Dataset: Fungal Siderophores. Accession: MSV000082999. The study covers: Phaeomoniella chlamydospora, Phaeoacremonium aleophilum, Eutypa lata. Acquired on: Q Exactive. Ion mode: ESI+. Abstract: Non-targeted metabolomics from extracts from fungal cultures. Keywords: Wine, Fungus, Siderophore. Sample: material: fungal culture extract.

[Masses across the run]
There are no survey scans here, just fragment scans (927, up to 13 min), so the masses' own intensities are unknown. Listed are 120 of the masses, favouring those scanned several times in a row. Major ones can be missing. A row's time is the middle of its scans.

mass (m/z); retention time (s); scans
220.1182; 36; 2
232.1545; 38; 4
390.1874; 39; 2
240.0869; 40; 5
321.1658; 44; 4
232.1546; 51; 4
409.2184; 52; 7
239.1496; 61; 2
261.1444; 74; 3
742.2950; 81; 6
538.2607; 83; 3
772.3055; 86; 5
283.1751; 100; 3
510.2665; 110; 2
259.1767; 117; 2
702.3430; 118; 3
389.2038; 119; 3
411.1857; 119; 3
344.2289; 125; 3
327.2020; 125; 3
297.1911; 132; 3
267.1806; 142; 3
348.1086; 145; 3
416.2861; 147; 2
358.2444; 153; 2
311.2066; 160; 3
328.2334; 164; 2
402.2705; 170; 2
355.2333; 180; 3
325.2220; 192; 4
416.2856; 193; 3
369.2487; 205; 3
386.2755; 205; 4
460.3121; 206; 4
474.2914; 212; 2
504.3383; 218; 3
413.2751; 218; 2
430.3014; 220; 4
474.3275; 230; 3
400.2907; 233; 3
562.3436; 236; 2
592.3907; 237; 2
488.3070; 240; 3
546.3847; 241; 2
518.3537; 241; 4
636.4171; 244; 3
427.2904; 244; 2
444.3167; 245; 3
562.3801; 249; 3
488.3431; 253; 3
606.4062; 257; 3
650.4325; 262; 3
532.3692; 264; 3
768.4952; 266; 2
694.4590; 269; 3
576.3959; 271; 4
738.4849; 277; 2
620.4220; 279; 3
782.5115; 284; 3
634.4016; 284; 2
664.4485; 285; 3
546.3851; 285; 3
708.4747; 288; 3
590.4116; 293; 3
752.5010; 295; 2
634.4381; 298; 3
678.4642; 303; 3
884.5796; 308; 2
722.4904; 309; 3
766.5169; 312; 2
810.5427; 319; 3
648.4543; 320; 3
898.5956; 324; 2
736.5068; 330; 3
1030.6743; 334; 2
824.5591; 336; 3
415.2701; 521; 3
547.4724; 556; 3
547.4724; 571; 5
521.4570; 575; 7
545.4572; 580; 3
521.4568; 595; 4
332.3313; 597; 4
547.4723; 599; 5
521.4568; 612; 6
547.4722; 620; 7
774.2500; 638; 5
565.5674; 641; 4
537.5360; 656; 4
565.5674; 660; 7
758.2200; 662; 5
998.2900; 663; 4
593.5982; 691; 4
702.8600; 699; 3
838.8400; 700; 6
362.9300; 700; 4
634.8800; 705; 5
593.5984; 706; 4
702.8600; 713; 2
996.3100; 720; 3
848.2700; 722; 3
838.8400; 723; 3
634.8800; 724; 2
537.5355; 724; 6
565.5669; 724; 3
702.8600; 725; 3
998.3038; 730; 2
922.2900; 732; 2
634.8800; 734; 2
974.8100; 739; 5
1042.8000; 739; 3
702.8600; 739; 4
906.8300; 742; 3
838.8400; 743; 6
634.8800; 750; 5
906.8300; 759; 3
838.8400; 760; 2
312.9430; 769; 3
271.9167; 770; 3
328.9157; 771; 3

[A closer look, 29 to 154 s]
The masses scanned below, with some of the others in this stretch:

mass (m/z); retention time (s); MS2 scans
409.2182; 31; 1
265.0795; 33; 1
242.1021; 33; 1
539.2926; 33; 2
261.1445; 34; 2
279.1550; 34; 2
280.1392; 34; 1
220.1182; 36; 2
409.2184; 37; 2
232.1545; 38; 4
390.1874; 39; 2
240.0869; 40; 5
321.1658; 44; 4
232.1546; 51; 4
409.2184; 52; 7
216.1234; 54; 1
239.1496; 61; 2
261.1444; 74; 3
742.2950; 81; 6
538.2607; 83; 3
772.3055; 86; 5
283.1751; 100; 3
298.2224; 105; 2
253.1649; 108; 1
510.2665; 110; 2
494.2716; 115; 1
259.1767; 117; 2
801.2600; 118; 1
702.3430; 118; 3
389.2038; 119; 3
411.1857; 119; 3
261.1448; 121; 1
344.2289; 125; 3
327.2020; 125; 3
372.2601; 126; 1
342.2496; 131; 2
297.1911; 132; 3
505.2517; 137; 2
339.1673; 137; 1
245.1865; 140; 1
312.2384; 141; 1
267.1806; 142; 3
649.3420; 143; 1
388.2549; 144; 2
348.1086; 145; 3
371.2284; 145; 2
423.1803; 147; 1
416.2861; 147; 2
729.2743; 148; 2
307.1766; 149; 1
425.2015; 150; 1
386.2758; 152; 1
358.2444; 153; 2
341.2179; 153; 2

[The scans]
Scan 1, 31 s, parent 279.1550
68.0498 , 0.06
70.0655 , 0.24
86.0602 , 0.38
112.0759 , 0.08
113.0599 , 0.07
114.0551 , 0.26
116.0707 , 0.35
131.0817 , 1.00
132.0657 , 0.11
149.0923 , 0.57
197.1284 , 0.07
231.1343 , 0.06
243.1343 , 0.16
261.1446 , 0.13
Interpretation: The ion is C11H23N2O6+.
Annotated peaks:
  68.0498 C4H6N+
  70.0655 C4H8N+
  86.0602 C4H8NO+ (loss of C7H15NO5)
  112.0759 C6H10NO+ (loss of C5H13NO5)
  113.0599 C6H9O2+ (loss of C5H14N2O4)
  114.0551 C5H8NO2+ (loss of C6H15NO4)
  116.0707 C5H10NO2+ (loss of C6H13NO4)
  131.0817 C5H11N2O2+ (loss of C6H12O4)
  132.0657 C5H10NO3+ (loss of C6H13NO3)
  149.0923 C5H13N2O3+ (loss of C6H10O3)
  197.1284 C10H17N2O2+
  231.1343 C10H19N2O4+ (loss of CH4O2)
  243.1343 C11H19N2O4+ (loss of 2 H2O)
  261.1446 C11H21N2O5+ (loss of H2O)

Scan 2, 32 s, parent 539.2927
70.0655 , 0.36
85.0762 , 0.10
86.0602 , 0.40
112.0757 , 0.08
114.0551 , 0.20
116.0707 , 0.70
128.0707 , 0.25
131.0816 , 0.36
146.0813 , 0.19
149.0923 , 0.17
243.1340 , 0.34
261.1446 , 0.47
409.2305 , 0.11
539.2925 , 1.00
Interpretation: Candidate ion formulas, none certain: C22H43N4O11+, score 0.56. Under C22H43N4O11+: assigned product ions: 409.2305 C16H33N4O8+, 261.1446 C11H21N2O5+, 243.1340 C11H19N2O4+, 149.0923 C5H13N2O3+, 146.0813 C6H12NO3+, 131.0816 C5H11N2O2+, 128.0707 C6H10NO2+, 116.0707 C5H10NO2+, 114.0551 C5H8NO2+, 112.0757 C6H10NO+, 86.0602 C4H8NO+, 85.0762 C4H9N2+, 70.0655 C4H8N+.

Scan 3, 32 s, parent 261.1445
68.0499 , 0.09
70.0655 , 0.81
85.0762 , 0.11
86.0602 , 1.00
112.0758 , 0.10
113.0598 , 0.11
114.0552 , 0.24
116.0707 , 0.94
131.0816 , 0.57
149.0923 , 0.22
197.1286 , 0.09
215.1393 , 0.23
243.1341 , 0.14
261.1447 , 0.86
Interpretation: The ion is C11H21N2O5+. Class: Carboxylic acids and derivatives.
Annotated peaks:
  68.0499 C4H6N+ (loss of C7H15NO5)
  70.0655 C4H8N+ (loss of C7H13NO5)
  85.0762 C4H9N2+ (loss of C7H12O5)
  86.0602 C4H8NO+ (loss of C7H13NO4)
  112.0758 C6H10NO+ (loss of C5H11NO4)
  113.0598 C6H9O2+ (loss of C5H12N2O3)
  114.0552 C5H8NO2+ (loss of C6H13NO3)
  116.0707 C5H10NO2+ (loss of C6H11NO3)
  131.0816 C5H11N2O2+ (loss of C6H10O3)
  149.0923 C5H13N2O3+ (loss of C6H8O2)
  197.1286 C10H17N2O2+ (loss of CH2O2 + H2O)
  215.1393 C10H19N2O3+ (loss of CH2O2)
  243.1341 C11H19N2O4+ (loss of H2O)
  261.1447 C11H21N2O5+ (precursor)

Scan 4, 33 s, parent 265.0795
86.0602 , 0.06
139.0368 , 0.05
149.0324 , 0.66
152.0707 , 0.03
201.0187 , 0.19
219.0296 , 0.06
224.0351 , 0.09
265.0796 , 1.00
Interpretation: Tentatively Thymidine, Cc1cn(C2CC(O)C(CO)O2)c(=O)[nH]c1=O or a related isomer (C10H14N2O5, [M+Na]+). Class: Pyrimidine nucleosides.
Possible structures for C10H14N2O5 [M+Na]+ (probability):
  Thymidine, Cc1cn(C2CC(O)C(CO)O2)c(=O)[nH]c1=O 30%
  something else 70%
Annotated peaks:
  86.0602 C4H8NO+ (loss of C6H6NNaO4)
  139.0368 C5H8NaO3+ (loss of C5H6N2O2)
  149.0324 C5H6N2NaO2+ (loss of C5H8O3)
  152.0707 C8H10NO2+ (loss of C2H4NNaO3)
  265.0796 C10H14N2NaO5+ (precursor)

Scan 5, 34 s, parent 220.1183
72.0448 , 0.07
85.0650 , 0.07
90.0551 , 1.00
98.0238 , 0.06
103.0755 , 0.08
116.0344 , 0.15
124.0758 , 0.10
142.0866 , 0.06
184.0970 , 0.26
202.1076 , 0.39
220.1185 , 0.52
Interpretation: Neutral formula C9H17NO5 ([M+H]+); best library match pantothenic acid, SMILES CC(C)(CO)C(O)C(=O)NCCC(=O)O.
Annotated peaks:
  72.0448 C3H6NO+ (loss of C6H12O4)
  85.0650 C5H9O+ (loss of C4H9NO4)
  90.0551 C3H8NO2+ (loss of C6H10O3)
  98.0238 C4H4NO2+
  103.0755 C5H11O2+ (*C(O)C(C)(C)CO)
  116.0344 C4H6NO3+ (*C(=O)NCCC(=O)O)
  124.0758 C7H10NO+
  142.0866 C7H12NO2+ (loss of C2H6O3)
  184.0970 C9H14NO3+ (loss of 2 H2O)
  202.1076 C9H16NO4+ (loss of H2O)
  220.1185 C9H18NO5+ (precursor)

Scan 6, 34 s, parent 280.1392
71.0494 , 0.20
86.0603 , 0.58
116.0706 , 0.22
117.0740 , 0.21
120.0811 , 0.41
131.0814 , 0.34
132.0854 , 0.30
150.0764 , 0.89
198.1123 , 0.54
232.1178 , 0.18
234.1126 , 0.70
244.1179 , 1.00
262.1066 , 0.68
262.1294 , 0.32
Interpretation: Ion formula probably C11H22NO7+.
Possible structures for C11H21NO7 [M+H]+ (probability):
  CC(C)C(NCC(=O)C(O)C(O)C(O)CO)C(=O)O 14%
  CC(=O)NC1C(O)CC(C)(O)OC1C(O)C(O)CO 5%
  something else 81%
Annotated peaks:
  71.0494 C4H7O+
  86.0603 C4H8NO+ (loss of C7H14O6)
  116.0706 C5H10NO2+ (loss of C6H12O5)
  120.0811 C8H10N+
  150.0764 C5H12NO4+ (loss of C6H10O3)
  198.1123 C10H16NO3+
  232.1178 C10H18NO5+ (loss of CH4O2)
  244.1179 C11H18NO5+ (loss of 2 H2O)
  262.1294 C11H20NO6+ (loss of H2O)

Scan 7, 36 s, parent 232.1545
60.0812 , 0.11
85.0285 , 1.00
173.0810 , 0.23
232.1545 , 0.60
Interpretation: C11H22NO4, seen as [M]+: CAR 4:0.
Annotated peaks:
  60.0812 C3H10N+ (loss of C8H12O4)
  85.0285 C4H5O2+ (loss of C7H17NO2)
  173.0810 C8H13O4+ (loss of C3H9N)
  232.1545 C11H22NO4+ (precursor)

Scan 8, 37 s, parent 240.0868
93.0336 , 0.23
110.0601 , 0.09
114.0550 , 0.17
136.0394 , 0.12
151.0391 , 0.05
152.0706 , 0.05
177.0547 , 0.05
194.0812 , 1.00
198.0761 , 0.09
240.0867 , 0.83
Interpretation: Ion C11H14NO5+, likely [M+H]+ of C11H13NO5; structure open.
Possible structures for C11H13NO5 [M+H]+ (probability):
  Cc1cc(O)c(C2CCC(C(=O)O)N2)c(=O)o1 (in silico) 15%
  CC(=NC(C)C(=O)O)c1c(O)oc(C)cc1=O (in silico) 3%
  something else 82%
Annotated peaks:
  93.0336 C6H5O+ (loss of C5H9NO4)
  110.0601 C6H8NO+ (loss of C5H6O4)
  114.0550 C5H8NO2+ (loss of C6H6O3)
  136.0394 C7H6NO2+ (loss of C4H8O3)
  151.0391 C8H7O3+ (loss of C3H7NO2)
  152.0706 C8H10NO2+ (loss of C3H4O3)
  177.0547 C10H9O3+ (loss of CH5NO2)
  194.0812 C10H12NO3+ (loss of CH2O2)
  198.0761 C9H12NO4+ (loss of C2H2O)
  240.0867 C11H14NO5+ (precursor)

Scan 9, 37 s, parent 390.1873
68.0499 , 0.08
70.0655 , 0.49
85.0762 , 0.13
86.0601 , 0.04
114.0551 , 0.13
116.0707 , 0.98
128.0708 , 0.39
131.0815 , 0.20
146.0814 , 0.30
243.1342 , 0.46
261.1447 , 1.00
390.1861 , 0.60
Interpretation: Ion C16H28N3O8+, likely [M+H]+ of C16H27N3O8; structure open.
Annotated peaks:
  68.0499 C4H6N+
  70.0655 C4H8N+
  85.0762 C4H9N2+
  86.0601 C4H8NO+
  114.0551 C5H8NO2+
  116.0707 C5H10NO2+
  128.0708 C6H10NO2+
  131.0815 C5H11N2O2+
  146.0814 C6H12NO3+
  243.1342 C11H19N2O4+ (loss of C5H9NO4)
  261.1447 C11H21N2O5+ (loss of C5H7NO3)
  390.1861 C16H28N3O8+ (precursor)

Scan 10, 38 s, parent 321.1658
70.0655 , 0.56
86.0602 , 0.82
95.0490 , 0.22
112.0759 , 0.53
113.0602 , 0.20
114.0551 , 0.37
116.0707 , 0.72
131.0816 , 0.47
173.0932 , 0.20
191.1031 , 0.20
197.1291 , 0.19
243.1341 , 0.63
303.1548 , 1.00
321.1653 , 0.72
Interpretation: Ion C13H25N2O7+, likely [M+H]+ of C13H24N2O7; structure open.
Annotated peaks:
  70.0655 C4H8N+
  86.0602 C4H8NO+
  95.0490 C6H7O+
  112.0759 C6H10NO+
  113.0602 C6H9O2+
  114.0551 C5H8NO2+
  116.0707 C5H10NO2+
  131.0816 C5H11N2O2+ (loss of C8H14O5)
  173.0932 C7H13N2O3+ (loss of C6H12O4)
  191.1031 C7H15N2O4+ (loss of C6H10O3)
  197.1291 C10H17N2O2+ (loss of C3H8O5)
  243.1341 C11H19N2O4+ (loss of C2H6O3)
  303.1548 C13H23N2O6+ (loss of H2O)
  321.1653 C13H25N2O7+ (precursor)

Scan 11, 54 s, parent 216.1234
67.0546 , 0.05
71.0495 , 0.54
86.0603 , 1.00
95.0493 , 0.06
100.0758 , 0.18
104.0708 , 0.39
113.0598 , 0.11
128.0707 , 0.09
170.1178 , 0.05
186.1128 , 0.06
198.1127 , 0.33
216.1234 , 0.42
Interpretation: Ion C10H18NO4+, likely [M+H]+ of C10H17NO4; structure open.
Possible structures for C10H17NO4 [M+H]+ (probability):
  Fuscoatramide, CC(=CC(=O)NCCCC(=O)O)CCO 22%
  CC(=O)CCCC(=O)NCCCC(=O)O (in silico) 5%
  something else 73%
Annotated peaks:
  67.0546 C5H7+ (loss of C5H11NO4)
  71.0495 C4H7O+ (loss of C6H11NO3)
  86.0603 C4H8NO+ (loss of C6H10O3)
  95.0493 C6H7O+ (loss of C4H11NO3)
  100.0758 C5H10NO+ (loss of C5H8O3)
  104.0708 C4H10NO2+ (loss of C6H8O2)
  113.0598 C6H9O2+ (loss of C4H9NO2)
  128.0707 C6H10NO2+ (loss of C4H8O2)
  170.1178 C9H16NO2+ (loss of CH2O2)
  186.1128 C9H16NO3+ (loss of CH2O)
  198.1127 C10H16NO3+ (loss of H2O)
  216.1234 C10H18NO4+ (precursor)

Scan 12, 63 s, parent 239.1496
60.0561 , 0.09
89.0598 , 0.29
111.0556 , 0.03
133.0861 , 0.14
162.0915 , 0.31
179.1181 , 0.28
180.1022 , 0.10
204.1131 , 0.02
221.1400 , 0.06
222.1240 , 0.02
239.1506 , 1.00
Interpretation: The ion is C10H23O6+. A better scan would help confirm this.

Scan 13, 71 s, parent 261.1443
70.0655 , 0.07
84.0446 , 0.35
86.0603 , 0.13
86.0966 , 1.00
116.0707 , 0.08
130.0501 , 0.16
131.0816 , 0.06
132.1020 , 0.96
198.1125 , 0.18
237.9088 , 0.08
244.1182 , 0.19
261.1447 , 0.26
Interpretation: [M+H]+, C11H20N2O5, CC(C)CC(N=C(O)CCC(N)C(=O)O)C(=O)O, gamma-Glutamylleucine [level 2] Stereochemistry is not determined.
Annotated peaks:
  84.0446 C4H6NO+ (loss of C7H15NO4)
  86.0603 C4H8NO+ (loss of C7H13NO4)
  86.0966 C5H12N+ (loss of C6H9NO5)
  130.0501 C5H8NO3+ (loss of C6H13NO2)
  132.1020 C6H14NO2+ (loss of C5H7NO3)
  198.1125 C10H16NO3+ (loss of CH5NO2)
  244.1182 C11H18NO5+ (loss of NH3)
  261.1447 C11H21N2O5+ (precursor)

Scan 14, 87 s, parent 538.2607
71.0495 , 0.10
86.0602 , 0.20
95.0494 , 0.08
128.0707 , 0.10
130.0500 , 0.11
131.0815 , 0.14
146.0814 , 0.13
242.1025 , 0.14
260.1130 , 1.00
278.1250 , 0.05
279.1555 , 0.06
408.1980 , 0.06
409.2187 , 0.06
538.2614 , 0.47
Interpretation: Candidate ion formulas, none certain: C22H40N3O12+, score 0.23. By mass alone: 146.0814 C6H12NO3+, 131.0815 C5H11N2O2+, 130.0500 C5H8NO3+, 128.0707 C6H10NO2+, 95.0494 C6H7O+, 86.0602 C4H8NO+, 71.0495 C4H7O+.

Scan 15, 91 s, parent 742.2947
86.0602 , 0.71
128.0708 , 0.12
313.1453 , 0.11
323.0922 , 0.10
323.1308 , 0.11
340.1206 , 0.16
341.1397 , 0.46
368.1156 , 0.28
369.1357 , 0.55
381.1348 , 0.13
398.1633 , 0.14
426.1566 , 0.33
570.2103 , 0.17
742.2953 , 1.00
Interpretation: By mass alone: 128.0708 C6H10NO2+, 86.0602 C4H8NO+.

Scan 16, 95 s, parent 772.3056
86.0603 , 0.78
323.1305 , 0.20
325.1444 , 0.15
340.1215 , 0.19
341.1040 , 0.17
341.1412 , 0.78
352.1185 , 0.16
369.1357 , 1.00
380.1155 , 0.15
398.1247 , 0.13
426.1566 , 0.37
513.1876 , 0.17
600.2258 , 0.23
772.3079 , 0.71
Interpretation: By mass alone: 86.0603 C4H8NO+.

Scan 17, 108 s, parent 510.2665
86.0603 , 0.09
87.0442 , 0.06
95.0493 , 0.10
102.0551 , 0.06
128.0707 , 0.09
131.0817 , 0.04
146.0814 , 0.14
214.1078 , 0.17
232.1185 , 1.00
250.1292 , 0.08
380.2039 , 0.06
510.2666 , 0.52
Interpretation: Candidate ion formulas, none certain: C21H40N3O11+, score 0.21. By mass alone: 146.0814 C6H12NO3+, 128.0707 C6H10NO2+, 102.0551 C4H8NO2+, 95.0493 C6H7O+, 87.0442 C4H7O2+, 86.0603 C4H8NO+.

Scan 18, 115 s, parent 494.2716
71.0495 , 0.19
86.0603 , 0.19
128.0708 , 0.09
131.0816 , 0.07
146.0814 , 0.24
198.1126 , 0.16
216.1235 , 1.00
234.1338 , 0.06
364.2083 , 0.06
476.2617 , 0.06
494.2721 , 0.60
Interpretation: Candidate ion formulas, none certain: C21H40N3O10+, score 0.82. The first would be C21H39N3O10 as [M+H]+. Under C21H40N3O10+: assigned product ions: 476.2617 C21H38N3O9+, 364.2083 C15H30N3O7+, 234.1338 C10H20NO5+, 216.1235 C10H18NO4+, 198.1126 C10H16NO3+, 146.0814 C6H12NO3+, 131.0816 C5H11N2O2+, 128.0708 C6H10NO2+, 86.0603 C4H8NO+, 71.0495 C4H7O+.

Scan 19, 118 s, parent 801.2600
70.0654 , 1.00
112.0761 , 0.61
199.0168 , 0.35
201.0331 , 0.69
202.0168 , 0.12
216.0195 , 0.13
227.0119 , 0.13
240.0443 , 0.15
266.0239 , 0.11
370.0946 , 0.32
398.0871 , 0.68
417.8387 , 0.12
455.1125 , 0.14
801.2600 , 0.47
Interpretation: By mass alone: 112.0761 C6H10NO+, 70.0654 C4H8N+. Commonly read as 70.0654 (proline immonium), though other structures fit.

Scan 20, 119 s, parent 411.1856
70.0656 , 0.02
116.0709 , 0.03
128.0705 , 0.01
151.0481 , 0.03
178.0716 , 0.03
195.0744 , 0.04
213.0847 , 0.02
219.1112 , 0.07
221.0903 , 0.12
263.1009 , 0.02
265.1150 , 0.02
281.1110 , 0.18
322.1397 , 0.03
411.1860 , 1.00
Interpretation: Ion C16H28N4NaO7+, likely [M+Na]+ of C16H28N4O7; structure open.
Annotated peaks:
  70.0656 C4H8N+
  116.0709 C5H10NO2+
  128.0705 C6H10NO2+
  151.0481 C5H8N2NaO2+
  178.0716 C6H12NO5+
  195.0744 C7H12N2NaO3+
  213.0847 C7H14N2NaO4+ (loss of C9H14N2O3)
  219.1112 C10H16N2NaO2+ (loss of C6H12N2O5)
  221.0903 C9H14N2NaO3+ (loss of C7H14N2O4)
  263.1009 C11H16N2NaO4+ (loss of C5H12N2O3)
  265.1150 C8H17N4O6+ (loss of C8H11NaO)
  281.1110 C11H18N2NaO5+ (loss of C5H10N2O2)
  322.1397 C15H20N3O5+
  411.1860 C16H28N4NaO7+ (precursor)

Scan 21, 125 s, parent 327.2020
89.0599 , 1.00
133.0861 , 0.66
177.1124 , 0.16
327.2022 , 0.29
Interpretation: The ion is C14H31O8+. Class: Organooxygen compounds.
Annotated peaks:
  89.0599 C4H9O2+
  327.2022 C14H31O8+ (precursor)

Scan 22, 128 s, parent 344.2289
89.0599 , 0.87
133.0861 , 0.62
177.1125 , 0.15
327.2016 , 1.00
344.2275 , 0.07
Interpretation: [M+NH4]+ of C14H30O8: heptaethylene glycol, OCCOCCOCCOCCOCCOCCOCCO. Class: Organooxygen compounds.
Possible structures for C14H30O8 [M+NH4]+ (probability):
  heptaethylene glycol, OCCOCCOCCOCCOCCOCCOCCO 95%
  something else 5%
Annotated peaks:
  89.0599 C4H9O2+ (*CCOCCO)
  327.2016 C14H31O8+ (loss of NH3)
  344.2275 C14H34NO8+ (precursor)

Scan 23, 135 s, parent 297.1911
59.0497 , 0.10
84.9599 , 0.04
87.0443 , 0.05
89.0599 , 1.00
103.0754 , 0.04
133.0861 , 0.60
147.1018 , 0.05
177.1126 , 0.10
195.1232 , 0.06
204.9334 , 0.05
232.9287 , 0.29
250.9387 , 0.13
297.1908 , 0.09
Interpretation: Level 3: related to the [M+H]+ ion of Tetraethyleneglycol monobutyl ether, CCCCOCCOCCOCCOCCO, with +CH2O2 (+46.0055 Da). So [M+H]+ of C13H28O7. The link is tentative.
Annotated peaks:
  59.0497 C3H7O+
  87.0443 C4H7O2+
  89.0599 C4H9O2+
  103.0754 C5H11O2+ (loss of C8H18O5)
  147.1018 C7H15O3+ (loss of C6H14O4)
  195.1232 C8H19O5+ (loss of C5H10O2)
  297.1908 C13H29O7+ (precursor)

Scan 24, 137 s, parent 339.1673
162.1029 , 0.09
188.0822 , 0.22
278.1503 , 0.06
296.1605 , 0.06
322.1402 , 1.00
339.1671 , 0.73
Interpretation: Ion C15H23N4O5+, likely [M+H]+ of C15H22N4O5; structure open.
Possible structures for C15H22N4O5 [M+H]+ (probability):
  Cc1cc2nc(NC(N)=O)n(CC(O)C(O)C(O)CO)c2cc1C (in silico) 14%
  something else 86%
Annotated peaks:
  162.1029 C9H12N3+ (loss of C6H11NO5)
  188.0822 C10H10N3O+ (loss of C5H13NO4)
  278.1503 C14H20N3O3+ (loss of CH3NO2)
  296.1605 C14H22N3O4+ (loss of HNCO)
  322.1402 C15H20N3O5+ (loss of NH3)
  339.1671 C15H23N4O5+ (precursor)

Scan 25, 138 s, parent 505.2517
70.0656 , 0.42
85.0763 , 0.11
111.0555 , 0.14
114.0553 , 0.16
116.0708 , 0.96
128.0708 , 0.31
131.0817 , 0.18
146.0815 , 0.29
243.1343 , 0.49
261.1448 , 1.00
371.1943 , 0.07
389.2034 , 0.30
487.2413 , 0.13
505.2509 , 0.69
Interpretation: Candidate ion formulas, none certain: C21H37N4O10+, score 0.30. Neutral losses: H2O to 487.2413. By mass alone: 146.0815 C6H12NO3+, 131.0817 C5H11N2O2+, 128.0708 C6H10NO2+, 116.0708 C5H10NO2+, 114.0553 C5H8NO2+, 111.0555 C5H7N2O+, 85.0763 C4H9N2+, 70.0656 C4H8N+. Commonly read as 70.0656 (proline immonium), though other structures fit.

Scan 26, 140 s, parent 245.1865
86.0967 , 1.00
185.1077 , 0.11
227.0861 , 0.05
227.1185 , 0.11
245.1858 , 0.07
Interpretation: Ion C12H25N2O3+, likely [M+H]+ of C12H24N2O3; structure open. Class: Carboxylic acids and derivatives.
Annotated peaks:
  86.0967 C5H12N+ (loss of C7H13NO3)
  245.1858 C12H25N2O3+ (precursor)

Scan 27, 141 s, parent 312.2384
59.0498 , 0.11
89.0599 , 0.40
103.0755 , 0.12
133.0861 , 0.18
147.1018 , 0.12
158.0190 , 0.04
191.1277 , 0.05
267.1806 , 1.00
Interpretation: Ion formula probably C14H34NO6+. The call may need more than this one scan.
Annotated peaks:
  59.0498 C3H7O+
  89.0599 C4H9O2+
  103.0755 C5H11O2+
  147.1018 C7H15O3+
  267.1806 C12H27O6+ (loss of C2H7N)

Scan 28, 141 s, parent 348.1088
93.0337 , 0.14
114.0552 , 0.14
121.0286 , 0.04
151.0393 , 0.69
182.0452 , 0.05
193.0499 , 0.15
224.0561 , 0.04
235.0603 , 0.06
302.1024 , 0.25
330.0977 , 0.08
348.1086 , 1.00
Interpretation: Ion C17H18NO7+, likely [M+H]+ of C17H17NO7; structure open.
Annotated peaks:
  93.0337 C6H5O+
  114.0552 C5H8NO2+
  121.0286 C7H5O2+
  151.0393 C8H7O3+ (loss of C9H11NO4)
  182.0452 C8H8NO4+ (loss of C9H10O3)
  193.0499 C10H9O4+ (loss of C7H9NO3)
  224.0561 C10H10NO5+ (loss of C7H8O2)
  235.0603 C12H11O5+ (loss of C5H7NO2)
  302.1024 C16H16NO5+ (loss of CH2O2)
  330.0977 C17H16NO6+ (loss of H2O)
  348.1086 C17H18NO7+ (precursor)

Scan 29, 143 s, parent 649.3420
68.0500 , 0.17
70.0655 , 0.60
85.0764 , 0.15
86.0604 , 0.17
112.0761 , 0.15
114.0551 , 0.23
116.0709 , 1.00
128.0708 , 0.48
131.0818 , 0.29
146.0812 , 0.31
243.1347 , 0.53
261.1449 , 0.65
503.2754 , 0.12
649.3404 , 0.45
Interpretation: By mass alone: 146.0812 C6H12NO3+, 131.0818 C5H11N2O2+, 128.0708 C6H10NO2+, 116.0709 C5H10NO2+, 114.0551 C5H8NO2+, 112.0761 C6H10NO+, 86.0604 C4H8NO+, 85.0764 C4H9N2+, 70.0655 C4H8N+, 68.0500 C4H6N+. Commonly read as 70.0655 (proline immonium), though other structures fit.

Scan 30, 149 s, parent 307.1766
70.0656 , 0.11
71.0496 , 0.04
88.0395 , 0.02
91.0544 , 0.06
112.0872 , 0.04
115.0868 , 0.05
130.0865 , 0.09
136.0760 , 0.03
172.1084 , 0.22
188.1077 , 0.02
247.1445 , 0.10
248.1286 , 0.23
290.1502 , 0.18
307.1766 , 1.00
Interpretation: Tentatively COC(=O)C(CCCN=C(N)N)NC(=O)Cc1ccccc1 (C15H22N4O3, [M+H]+). Class: Carboxylic acids and derivatives.
Possible structures for C15H22N4O3 [M+H]+ (probability):
  COC(=O)C(CCCN=C(N)N)NC(=O)Cc1ccccc1 59%
  something else 41%
Annotated peaks:
  70.0656 C4H8N+
  71.0496 C4H7O+
  88.0395 C3H6NO2+
  91.0544 C7H7+
  112.0872 C5H10N3+ (loss of C10H13NO3)
  115.0868 C5H11N2O+ (loss of C10H12N2O2)
  130.0865 C6H12NO2+ (loss of C9H11N3O)
  136.0760 C8H10NO+ (loss of C7H13N3O2)
  172.1084 C7H14N3O2+ (loss of C8H9NO)
  188.1077 C12H14NO+ (loss of C3H9N3O2)
  247.1445 C14H19N2O2+ (loss of CH4N2O)
  248.1286 C14H18NO3+ (loss of CH5N3)
  290.1502 C15H20N3O3+ (loss of NH3)
  307.1766 C15H23N4O3+ (precursor)

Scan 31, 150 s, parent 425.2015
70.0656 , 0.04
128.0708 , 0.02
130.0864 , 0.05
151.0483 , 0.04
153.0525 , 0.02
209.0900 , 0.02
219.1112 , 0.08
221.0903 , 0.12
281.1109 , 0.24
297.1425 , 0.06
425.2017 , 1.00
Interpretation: By mass alone: 130.0864 C6H12NO2+, 128.0708 C6H10NO2+, 70.0656 C4H8N+. Commonly read as 70.0656 (proline immonium), though other structures fit.

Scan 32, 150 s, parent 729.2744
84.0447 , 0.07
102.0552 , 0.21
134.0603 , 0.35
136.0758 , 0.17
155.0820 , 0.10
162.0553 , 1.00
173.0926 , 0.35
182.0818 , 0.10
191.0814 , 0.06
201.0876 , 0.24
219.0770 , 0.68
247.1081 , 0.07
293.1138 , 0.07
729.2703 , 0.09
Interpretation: Candidate ion formulas, none certain: C32H45N2O17+, score 0.16. By mass alone: 173.0926 C7H13N2O3+, 155.0820 C7H11N2O2+, 136.0758 C8H10NO+, 102.0552 C4H8NO2+, 84.0447 C4H6NO+. Commonly read as 136.0758 (tyrosine immonium), though other structures fit.

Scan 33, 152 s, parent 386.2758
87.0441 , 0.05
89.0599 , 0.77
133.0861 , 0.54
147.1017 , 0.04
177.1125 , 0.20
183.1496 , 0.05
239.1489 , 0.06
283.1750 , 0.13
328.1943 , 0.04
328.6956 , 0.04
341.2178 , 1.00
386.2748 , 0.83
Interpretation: Neutral losses: C2H7N to 341.2178. By mass alone: 89.0599 C4H9O2+. Commonly read as 89.0599 (polyethylene glycol unit), though other structures fit.

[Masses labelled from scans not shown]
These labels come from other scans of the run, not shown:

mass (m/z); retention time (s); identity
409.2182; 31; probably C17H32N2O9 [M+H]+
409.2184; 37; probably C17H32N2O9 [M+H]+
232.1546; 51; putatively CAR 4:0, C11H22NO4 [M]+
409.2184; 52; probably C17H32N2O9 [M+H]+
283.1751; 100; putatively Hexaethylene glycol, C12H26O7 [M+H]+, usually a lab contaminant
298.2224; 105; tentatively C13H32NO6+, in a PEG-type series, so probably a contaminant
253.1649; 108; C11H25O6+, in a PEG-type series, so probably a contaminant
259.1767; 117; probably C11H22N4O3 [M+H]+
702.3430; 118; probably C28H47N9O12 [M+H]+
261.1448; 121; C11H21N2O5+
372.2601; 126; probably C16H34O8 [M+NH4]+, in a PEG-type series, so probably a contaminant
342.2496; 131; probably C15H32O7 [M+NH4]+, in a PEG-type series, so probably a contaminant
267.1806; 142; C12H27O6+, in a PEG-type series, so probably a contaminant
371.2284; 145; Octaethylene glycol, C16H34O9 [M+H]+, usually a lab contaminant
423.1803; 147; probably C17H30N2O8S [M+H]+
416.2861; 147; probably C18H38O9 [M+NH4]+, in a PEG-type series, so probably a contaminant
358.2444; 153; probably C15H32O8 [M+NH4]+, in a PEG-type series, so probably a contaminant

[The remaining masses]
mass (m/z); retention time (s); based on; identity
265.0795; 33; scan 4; tentatively Thymidine or an isomer, C10H14N2O5 [M+Na]+
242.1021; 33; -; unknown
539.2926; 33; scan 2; unknown
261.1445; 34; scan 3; C11H21N2O5+
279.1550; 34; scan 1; C11H23N2O6+
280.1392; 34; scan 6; tentatively C11H22NO7+
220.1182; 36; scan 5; putatively pantothenic acid, C9H17NO5 [M+H]+
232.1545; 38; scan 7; putatively CAR 4:0, C11H22NO4 [M]+
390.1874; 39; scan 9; probably C16H27N3O8 [M+H]+
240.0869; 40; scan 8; probably C11H13NO5 [M+H]+
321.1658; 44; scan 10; probably C13H24N2O7 [M+H]+
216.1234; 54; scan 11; probably C10H17NO4 [M+H]+
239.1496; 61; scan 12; probably C10H23O6+
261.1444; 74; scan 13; putatively gamma-Glutamylleucine or an isomer, C11H20N2O5 [M+H]+
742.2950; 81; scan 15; unknown
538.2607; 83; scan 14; unknown
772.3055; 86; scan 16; unknown
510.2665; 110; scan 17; unknown
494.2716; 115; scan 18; unknown
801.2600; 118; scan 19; unknown
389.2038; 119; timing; probably [M+H]+ of the molecule that gives 411.1857 (C16H28N4O7)
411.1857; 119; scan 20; probably C16H28N4O7 [M+Na]+
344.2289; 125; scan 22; heptaethylene glycol, C14H30O8 [M+NH4]+, usually a lab contaminant
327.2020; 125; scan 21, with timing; probably [M+H]+ of the molecule that gives 344.2289 (heptaethylene glycol), usually a lab contaminant
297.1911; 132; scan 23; probably C13H28O7 [M+H]+, in a PEG-type series, so probably a contaminant
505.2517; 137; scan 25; unknown
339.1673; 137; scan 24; probably C15H22N4O5 [M+H]+
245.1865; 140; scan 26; probably C12H24N2O3 [M+H]+
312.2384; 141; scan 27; tentatively C14H34NO6+, in a PEG-type series, so probably a contaminant
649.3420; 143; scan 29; unknown
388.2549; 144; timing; probably [M+NH4]+ of the molecule that gives 371.2284 (Octaethylene glycol), usually a lab contaminant
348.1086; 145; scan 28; probably C17H17NO7 [M+H]+
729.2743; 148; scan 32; unknown
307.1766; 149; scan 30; tentatively COC(=O)C(CCCN=C(N)N)NC(=O)Cc1ccccc1, C15H22N4O3 [M+H]+
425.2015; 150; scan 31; unknown
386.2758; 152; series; likely a PEG-type polymer or detergent, in a series 44.026 Da apart in neutral mass
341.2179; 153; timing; probably [M+H]+ of the molecule that gives 358.2444 (C15H32O8), in a PEG-type series, so probably a contaminant

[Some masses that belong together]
- At 119 s, 2 masses probably come from one molecule, C16H28N4O7: 411.1857 [M+Na]+ and 389.2038 [M+H]+.
- At 125 s, 2 masses probably come from one molecule, heptaethylene glycol (C14H30O8), usually a lab contaminant: 344.2289 [M+NH4]+ and 327.2020 [M+H]+.
- At 145 s, 2 masses probably come from one molecule, Octaethylene glycol (C16H34O9), usually a lab contaminant: 371.2284 [M+H]+ and 388.2549 [M+NH4]+.
- At 153 s, 2 masses probably come from one molecule, C15H32O8, in a PEG-type series, so probably a contaminant: 358.2444 [M+NH4]+ and 341.2179 [M+H]+.